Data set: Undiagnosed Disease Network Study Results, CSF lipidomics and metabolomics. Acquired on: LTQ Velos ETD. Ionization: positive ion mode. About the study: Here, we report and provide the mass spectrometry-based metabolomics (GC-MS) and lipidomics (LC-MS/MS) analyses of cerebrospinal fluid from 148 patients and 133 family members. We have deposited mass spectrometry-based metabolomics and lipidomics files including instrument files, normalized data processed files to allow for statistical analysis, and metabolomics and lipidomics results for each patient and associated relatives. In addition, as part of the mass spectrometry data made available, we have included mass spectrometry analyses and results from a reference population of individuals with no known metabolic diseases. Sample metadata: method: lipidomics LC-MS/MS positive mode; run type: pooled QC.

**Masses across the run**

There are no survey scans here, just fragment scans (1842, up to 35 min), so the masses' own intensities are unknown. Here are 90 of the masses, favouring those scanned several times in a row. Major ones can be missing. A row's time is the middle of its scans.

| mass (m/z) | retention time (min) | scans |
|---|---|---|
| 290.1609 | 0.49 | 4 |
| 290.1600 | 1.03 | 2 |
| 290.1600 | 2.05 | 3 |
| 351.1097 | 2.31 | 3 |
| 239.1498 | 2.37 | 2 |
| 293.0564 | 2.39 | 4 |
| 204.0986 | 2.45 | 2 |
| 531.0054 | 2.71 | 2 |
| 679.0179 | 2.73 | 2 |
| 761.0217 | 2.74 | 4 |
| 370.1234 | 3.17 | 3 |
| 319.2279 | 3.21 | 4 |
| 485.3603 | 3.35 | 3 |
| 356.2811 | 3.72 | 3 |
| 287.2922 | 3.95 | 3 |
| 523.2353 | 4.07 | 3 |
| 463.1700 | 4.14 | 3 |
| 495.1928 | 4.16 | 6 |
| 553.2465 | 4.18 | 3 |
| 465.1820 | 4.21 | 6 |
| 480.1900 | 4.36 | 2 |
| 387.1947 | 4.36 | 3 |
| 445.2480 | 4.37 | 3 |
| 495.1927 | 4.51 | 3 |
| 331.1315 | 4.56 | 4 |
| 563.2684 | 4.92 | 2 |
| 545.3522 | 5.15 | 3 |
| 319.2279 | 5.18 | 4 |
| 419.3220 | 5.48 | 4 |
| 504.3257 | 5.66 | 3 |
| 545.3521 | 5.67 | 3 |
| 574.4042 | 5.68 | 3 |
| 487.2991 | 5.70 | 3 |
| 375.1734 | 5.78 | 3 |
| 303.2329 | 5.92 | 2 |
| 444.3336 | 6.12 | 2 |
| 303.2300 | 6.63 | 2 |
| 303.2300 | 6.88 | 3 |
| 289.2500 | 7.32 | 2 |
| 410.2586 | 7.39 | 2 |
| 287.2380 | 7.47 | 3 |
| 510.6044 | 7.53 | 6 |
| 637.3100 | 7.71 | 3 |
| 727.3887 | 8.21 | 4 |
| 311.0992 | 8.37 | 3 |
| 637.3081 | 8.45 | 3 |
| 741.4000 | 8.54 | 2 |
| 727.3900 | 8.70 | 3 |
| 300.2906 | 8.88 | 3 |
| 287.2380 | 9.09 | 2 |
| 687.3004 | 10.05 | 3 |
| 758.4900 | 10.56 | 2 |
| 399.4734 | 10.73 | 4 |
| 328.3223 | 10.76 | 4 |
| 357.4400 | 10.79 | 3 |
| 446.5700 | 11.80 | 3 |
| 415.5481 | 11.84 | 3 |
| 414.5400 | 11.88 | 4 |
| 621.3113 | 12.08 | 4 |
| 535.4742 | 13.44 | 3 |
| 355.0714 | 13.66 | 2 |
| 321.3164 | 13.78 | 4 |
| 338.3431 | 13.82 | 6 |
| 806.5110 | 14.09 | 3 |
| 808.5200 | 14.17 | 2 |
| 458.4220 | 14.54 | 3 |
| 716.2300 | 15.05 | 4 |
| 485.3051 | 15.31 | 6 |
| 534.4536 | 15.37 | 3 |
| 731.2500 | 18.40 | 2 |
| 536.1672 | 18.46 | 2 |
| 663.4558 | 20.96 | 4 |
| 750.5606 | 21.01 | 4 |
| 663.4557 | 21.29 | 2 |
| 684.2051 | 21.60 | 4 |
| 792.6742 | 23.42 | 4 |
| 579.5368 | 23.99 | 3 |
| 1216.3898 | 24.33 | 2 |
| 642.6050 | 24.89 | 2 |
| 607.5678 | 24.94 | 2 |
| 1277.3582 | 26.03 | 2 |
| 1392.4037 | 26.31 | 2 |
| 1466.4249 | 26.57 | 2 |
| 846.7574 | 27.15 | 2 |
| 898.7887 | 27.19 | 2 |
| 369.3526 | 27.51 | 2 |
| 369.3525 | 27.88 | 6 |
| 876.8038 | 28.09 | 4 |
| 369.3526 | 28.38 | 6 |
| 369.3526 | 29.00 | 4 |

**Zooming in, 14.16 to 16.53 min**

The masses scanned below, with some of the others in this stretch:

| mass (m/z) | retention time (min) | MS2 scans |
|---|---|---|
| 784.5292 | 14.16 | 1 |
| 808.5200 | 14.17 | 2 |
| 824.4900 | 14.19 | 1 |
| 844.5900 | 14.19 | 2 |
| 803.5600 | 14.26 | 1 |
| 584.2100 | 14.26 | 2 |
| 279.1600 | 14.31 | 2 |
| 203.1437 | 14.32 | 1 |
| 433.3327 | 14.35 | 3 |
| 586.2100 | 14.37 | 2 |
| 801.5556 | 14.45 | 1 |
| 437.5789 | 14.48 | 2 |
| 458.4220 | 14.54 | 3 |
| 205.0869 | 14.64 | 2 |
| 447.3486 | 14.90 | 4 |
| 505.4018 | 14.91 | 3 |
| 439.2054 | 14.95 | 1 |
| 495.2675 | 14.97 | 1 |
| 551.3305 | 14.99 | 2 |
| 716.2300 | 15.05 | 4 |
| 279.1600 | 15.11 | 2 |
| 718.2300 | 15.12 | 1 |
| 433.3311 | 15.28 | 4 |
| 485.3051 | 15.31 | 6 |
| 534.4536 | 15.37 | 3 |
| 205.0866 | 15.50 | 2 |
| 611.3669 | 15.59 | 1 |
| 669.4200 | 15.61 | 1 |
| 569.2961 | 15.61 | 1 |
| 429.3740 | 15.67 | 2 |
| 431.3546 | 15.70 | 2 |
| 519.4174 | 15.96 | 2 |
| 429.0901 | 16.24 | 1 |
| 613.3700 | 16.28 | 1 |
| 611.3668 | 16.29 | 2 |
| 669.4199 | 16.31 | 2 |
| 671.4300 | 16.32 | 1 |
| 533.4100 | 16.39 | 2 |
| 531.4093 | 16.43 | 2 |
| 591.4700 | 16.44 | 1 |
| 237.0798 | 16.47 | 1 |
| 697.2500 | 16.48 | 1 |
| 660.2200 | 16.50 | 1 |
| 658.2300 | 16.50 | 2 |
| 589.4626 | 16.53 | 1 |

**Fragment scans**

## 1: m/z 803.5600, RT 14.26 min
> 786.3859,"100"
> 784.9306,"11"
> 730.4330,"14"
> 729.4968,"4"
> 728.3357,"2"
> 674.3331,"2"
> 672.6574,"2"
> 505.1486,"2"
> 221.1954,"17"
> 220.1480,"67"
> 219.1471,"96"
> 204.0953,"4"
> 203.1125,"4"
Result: Ion formula probably C48H73N4O6+. What was isolated is the M+2 isotope of that ion.

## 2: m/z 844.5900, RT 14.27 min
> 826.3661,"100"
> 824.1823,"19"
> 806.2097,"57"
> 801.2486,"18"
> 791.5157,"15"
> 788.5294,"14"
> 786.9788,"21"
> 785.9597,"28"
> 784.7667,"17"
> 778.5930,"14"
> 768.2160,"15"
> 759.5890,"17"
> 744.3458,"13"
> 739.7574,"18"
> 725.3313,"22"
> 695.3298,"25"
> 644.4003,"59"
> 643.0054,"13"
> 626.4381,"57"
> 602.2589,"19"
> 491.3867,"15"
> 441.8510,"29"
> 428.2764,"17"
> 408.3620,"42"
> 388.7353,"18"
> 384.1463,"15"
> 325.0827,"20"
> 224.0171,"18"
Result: Ion formula probably C49H83NO8P+. A better scan would help confirm this.

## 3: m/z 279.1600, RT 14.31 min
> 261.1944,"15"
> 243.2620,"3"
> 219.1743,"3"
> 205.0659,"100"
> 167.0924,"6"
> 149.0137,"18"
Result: Composition C16H23O4+; not identified further. A better scan would help confirm this. Some main peaks are unassigned, so the spectrum may be mixed.

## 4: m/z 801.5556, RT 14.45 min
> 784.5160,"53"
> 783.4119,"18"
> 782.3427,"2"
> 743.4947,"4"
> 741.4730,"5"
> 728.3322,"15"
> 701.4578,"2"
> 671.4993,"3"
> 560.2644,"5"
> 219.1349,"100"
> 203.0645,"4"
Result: Likely formula C48H69N3O6 ([M+NH4]+, ion C48H73N4O6+). This ion alone may not settle the call.
Annotated peaks:
  219.1349 = C9H19N2O4+

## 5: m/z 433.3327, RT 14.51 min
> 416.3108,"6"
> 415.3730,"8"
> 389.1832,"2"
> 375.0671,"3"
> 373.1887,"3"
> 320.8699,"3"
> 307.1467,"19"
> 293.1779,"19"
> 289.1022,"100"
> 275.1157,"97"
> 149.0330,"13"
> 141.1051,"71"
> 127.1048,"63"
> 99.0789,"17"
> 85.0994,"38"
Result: Ion formula probably C27H45O4+. A better scan would help confirm this. Some main peaks are unassigned, so the spectrum may be mixed.

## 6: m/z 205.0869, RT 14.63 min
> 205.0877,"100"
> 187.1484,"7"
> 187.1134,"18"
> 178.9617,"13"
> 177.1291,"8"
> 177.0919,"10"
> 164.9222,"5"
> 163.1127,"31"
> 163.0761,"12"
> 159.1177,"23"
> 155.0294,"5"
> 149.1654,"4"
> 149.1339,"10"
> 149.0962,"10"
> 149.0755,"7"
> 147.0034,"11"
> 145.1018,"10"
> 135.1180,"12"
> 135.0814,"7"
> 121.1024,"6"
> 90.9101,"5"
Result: Ion formula probably C12H13O3+. A better scan would help confirm this.

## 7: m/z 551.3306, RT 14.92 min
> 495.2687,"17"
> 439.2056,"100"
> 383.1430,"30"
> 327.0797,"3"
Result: [M+H]+ of C34H47O4P; best candidate, uncertain: bis(2,4-ditert-butylphenyl) phenyl phosphate, CC(C)(C)c1ccc(OP(=O)(Oc2ccccc2)Oc2ccc(C(C)(C)C)cc2C(C)(C)C)c(C(C)(C)C)c1. Likely class: Organic phosphoric acids and derivatives.
Possible structures for C34H47O4P [M+H]+ (probability):
  bis(2,4-ditert-butylphenyl) phenyl phosphate, CC(C)(C)c1ccc(OP(=O)(Oc2ccccc2)Oc2ccc(C(C)(C)C)cc2C(C)(C)C)c(C(C)(C)C)c1 (55%)
  none of these (45%)
Annotated peaks:
  383.1430 = C22H24O4P+ loss of C12H24
  439.2056 = C26H32O4P+ loss of C8H16
  495.2687 = C30H40O4P+ loss of C4H8

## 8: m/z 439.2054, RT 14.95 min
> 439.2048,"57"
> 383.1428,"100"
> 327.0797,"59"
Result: Likely formula C26H31O4P ([M+H]+, ion C26H32O4P+).
Annotated peaks:
  327.0797 = C18H16O4P+ loss of C8H16
  383.1428 = C22H24O4P+ loss of C4H8
  439.2048 = C26H32O4P+ precursor

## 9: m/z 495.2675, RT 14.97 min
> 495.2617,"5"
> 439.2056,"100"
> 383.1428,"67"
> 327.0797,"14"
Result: [M+H]+ of C30H39O4P; best candidate, uncertain: tris(4-tert-butylphenyl) phosphate, CC(C)(C)c1ccc(OP(=O)(Oc2ccc(C(C)(C)C)cc2)Oc2ccc(C(C)(C)C)cc2)cc1. Likely class: Organic phosphoric acids and derivatives.
Possible structures for C30H39O4P [M+H]+ (probability):
  tris(4-tert-butylphenyl) phosphate, CC(C)(C)c1ccc(OP(=O)(Oc2ccc(C(C)(C)C)cc2)Oc2ccc(C(C)(C)C)cc2)cc1 (53%)
  Tris(tert-butylphenyl) phosphate, CC(C)(C)c1ccccc1OP(=O)(Oc1ccccc1C(C)(C)C)Oc1ccccc1C(C)(C)C (9%)
  tris[4-(2-methylpropyl)phenyl] phosphate, CC(C)Cc1ccc(OP(=O)(Oc2ccc(CC(C)C)cc2)Oc2ccc(CC(C)C)cc2)cc1 (6%)
  none of these (32%)
Annotated peaks:
  327.0797 = C18H16O4P+ loss of C12H24
  383.1428 = C22H24O4P+ loss of C8H16
  439.2056 = C26H32O4P+ loss of C4H8

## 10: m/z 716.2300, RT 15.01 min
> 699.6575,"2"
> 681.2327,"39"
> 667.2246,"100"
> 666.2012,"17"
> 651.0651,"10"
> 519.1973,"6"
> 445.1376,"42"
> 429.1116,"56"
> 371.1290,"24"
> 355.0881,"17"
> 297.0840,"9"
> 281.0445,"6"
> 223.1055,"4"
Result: Reads as siloxane background ion. A better scan would help confirm this.

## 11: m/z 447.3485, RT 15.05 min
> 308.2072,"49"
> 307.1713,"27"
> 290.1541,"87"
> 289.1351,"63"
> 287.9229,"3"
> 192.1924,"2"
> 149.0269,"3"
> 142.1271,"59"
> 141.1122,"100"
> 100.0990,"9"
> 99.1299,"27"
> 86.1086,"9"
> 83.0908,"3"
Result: Ion formula probably C28H47O4+. A better scan would help confirm this. Some main peaks are unassigned, so the spectrum may be mixed.

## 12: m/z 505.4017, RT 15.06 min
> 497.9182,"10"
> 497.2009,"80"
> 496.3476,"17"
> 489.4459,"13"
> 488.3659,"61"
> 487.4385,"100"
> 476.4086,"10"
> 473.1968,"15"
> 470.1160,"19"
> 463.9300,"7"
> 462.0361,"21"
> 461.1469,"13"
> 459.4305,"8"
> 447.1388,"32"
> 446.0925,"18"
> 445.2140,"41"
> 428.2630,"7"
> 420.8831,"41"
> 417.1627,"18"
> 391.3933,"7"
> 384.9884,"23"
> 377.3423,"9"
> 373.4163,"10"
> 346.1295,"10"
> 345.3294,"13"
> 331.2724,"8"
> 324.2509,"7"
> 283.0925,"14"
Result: Ion formula probably C30H53N2O4+. A better scan would help confirm this. Some main peaks are unassigned, so the spectrum may be mixed.

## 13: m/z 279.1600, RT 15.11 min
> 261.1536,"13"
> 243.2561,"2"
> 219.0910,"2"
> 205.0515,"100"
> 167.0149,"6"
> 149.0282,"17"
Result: Composition C16H23O4+; not identified further. A better scan would help confirm this. Some main peaks are unassigned, so the spectrum may be mixed.

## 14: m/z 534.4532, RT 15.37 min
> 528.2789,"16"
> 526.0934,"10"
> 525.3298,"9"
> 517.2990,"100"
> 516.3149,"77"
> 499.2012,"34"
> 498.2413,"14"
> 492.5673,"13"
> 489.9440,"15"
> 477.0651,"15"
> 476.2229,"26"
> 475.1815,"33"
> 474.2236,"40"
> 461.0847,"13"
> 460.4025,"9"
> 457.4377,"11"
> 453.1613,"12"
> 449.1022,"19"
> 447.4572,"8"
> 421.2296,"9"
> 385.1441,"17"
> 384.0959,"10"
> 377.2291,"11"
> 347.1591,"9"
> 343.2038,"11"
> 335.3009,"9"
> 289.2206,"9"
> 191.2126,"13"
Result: Ion formula probably C33H60NO4+. A better scan would help confirm this. Some main peaks are unassigned, so the spectrum may be mixed.

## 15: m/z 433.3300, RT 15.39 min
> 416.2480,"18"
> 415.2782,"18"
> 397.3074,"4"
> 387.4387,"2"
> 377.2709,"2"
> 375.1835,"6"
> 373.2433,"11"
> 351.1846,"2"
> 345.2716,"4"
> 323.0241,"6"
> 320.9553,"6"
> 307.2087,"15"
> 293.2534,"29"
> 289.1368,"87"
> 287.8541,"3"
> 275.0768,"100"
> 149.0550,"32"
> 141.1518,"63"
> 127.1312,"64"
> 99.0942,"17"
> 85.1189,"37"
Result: Ion formula probably C27H45O4+. A better scan would help confirm this. Some main peaks are unassigned, so the spectrum may be mixed.

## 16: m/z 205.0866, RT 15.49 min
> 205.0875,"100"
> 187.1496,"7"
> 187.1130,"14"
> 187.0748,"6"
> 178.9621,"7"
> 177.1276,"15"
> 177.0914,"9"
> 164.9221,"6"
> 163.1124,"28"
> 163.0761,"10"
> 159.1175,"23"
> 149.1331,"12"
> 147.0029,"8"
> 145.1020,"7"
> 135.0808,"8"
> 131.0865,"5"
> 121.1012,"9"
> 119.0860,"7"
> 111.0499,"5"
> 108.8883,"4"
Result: Ion formula probably C12H13O3+. A better scan would help confirm this.

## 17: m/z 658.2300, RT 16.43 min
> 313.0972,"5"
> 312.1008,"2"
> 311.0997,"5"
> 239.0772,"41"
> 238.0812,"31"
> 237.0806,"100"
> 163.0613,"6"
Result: Tentative formulas, best first: C34H37NNaO11+, score 0.09. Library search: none.

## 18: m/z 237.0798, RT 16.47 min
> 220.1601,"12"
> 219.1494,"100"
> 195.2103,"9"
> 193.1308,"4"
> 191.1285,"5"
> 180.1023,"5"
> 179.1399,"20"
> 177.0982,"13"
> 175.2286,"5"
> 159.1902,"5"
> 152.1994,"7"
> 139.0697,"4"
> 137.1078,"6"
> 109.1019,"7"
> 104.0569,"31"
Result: Low-mass fragments fit 137.1078 C8H13N2+, 109.1019 C8H13+. No confident formula. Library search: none.

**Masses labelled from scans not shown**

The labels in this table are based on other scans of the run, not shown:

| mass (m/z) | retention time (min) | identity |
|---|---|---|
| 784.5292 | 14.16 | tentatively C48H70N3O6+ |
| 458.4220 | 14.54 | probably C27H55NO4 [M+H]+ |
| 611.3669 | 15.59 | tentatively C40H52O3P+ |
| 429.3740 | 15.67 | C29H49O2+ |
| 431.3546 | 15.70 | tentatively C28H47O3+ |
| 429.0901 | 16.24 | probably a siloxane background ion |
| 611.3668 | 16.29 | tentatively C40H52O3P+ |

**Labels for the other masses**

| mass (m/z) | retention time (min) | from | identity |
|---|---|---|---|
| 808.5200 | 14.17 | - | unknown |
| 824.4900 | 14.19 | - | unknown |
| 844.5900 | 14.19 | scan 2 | tentatively C49H83NO8P+ |
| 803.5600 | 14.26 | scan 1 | perhaps an isotope peak of C48H73N4O6+ |
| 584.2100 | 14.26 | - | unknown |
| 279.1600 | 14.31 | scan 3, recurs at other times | probably C16H23O4+ (the spectrum may be mixed) (perhaps background, or a peak's tail) |
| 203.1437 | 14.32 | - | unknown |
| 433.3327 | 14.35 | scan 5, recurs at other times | tentatively C27H45O4+ (the spectrum may be mixed) (perhaps background, or a peak's tail) |
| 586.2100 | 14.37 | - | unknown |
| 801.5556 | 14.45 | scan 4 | probably C48H69N3O6 [M+NH4]+ |
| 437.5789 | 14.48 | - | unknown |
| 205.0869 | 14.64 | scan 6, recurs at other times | tentatively C12H13O3+ (perhaps background, or a peak's tail) |
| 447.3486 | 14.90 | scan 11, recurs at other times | tentatively C28H47O4+ (the spectrum may be mixed) (perhaps background, or a peak's tail) |
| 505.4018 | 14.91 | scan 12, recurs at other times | tentatively C30H53N2O4+ (the spectrum may be mixed) (perhaps background, or a peak's tail) |
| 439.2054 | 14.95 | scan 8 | probably C26H31O4P [M+H]+ |
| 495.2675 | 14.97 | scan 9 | tentatively tris(4-tert-butylphenyl) phosphate, C30H39O4P [M+H]+, usually a lab contaminant |
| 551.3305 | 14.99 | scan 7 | tentatively bis(2,4-ditert-butylphenyl) phenyl phosphate, C34H47O4P [M+H]+, usually a lab contaminant |
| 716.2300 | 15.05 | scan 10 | probably a siloxane background ion |
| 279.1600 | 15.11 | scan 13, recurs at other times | probably C16H23O4+ (the spectrum may be mixed) (perhaps background, or a peak's tail) |
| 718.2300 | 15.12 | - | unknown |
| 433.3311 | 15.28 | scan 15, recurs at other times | tentatively C27H45O4+ (the spectrum may be mixed) (perhaps background, or a peak's tail) |
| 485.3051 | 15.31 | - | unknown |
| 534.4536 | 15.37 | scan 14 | tentatively C33H60NO4+ (the spectrum may be mixed) |
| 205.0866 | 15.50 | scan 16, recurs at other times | tentatively C12H13O3+ (perhaps background, or a peak's tail) |
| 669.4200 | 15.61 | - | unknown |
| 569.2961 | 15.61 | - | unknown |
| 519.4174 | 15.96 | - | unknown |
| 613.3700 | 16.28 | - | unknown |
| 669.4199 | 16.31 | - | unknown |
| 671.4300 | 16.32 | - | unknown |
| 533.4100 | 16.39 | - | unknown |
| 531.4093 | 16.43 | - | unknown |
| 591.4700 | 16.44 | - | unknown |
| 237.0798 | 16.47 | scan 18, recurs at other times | unknown (perhaps background, or a peak's tail) |
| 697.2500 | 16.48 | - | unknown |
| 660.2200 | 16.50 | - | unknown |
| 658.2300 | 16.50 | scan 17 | unknown |
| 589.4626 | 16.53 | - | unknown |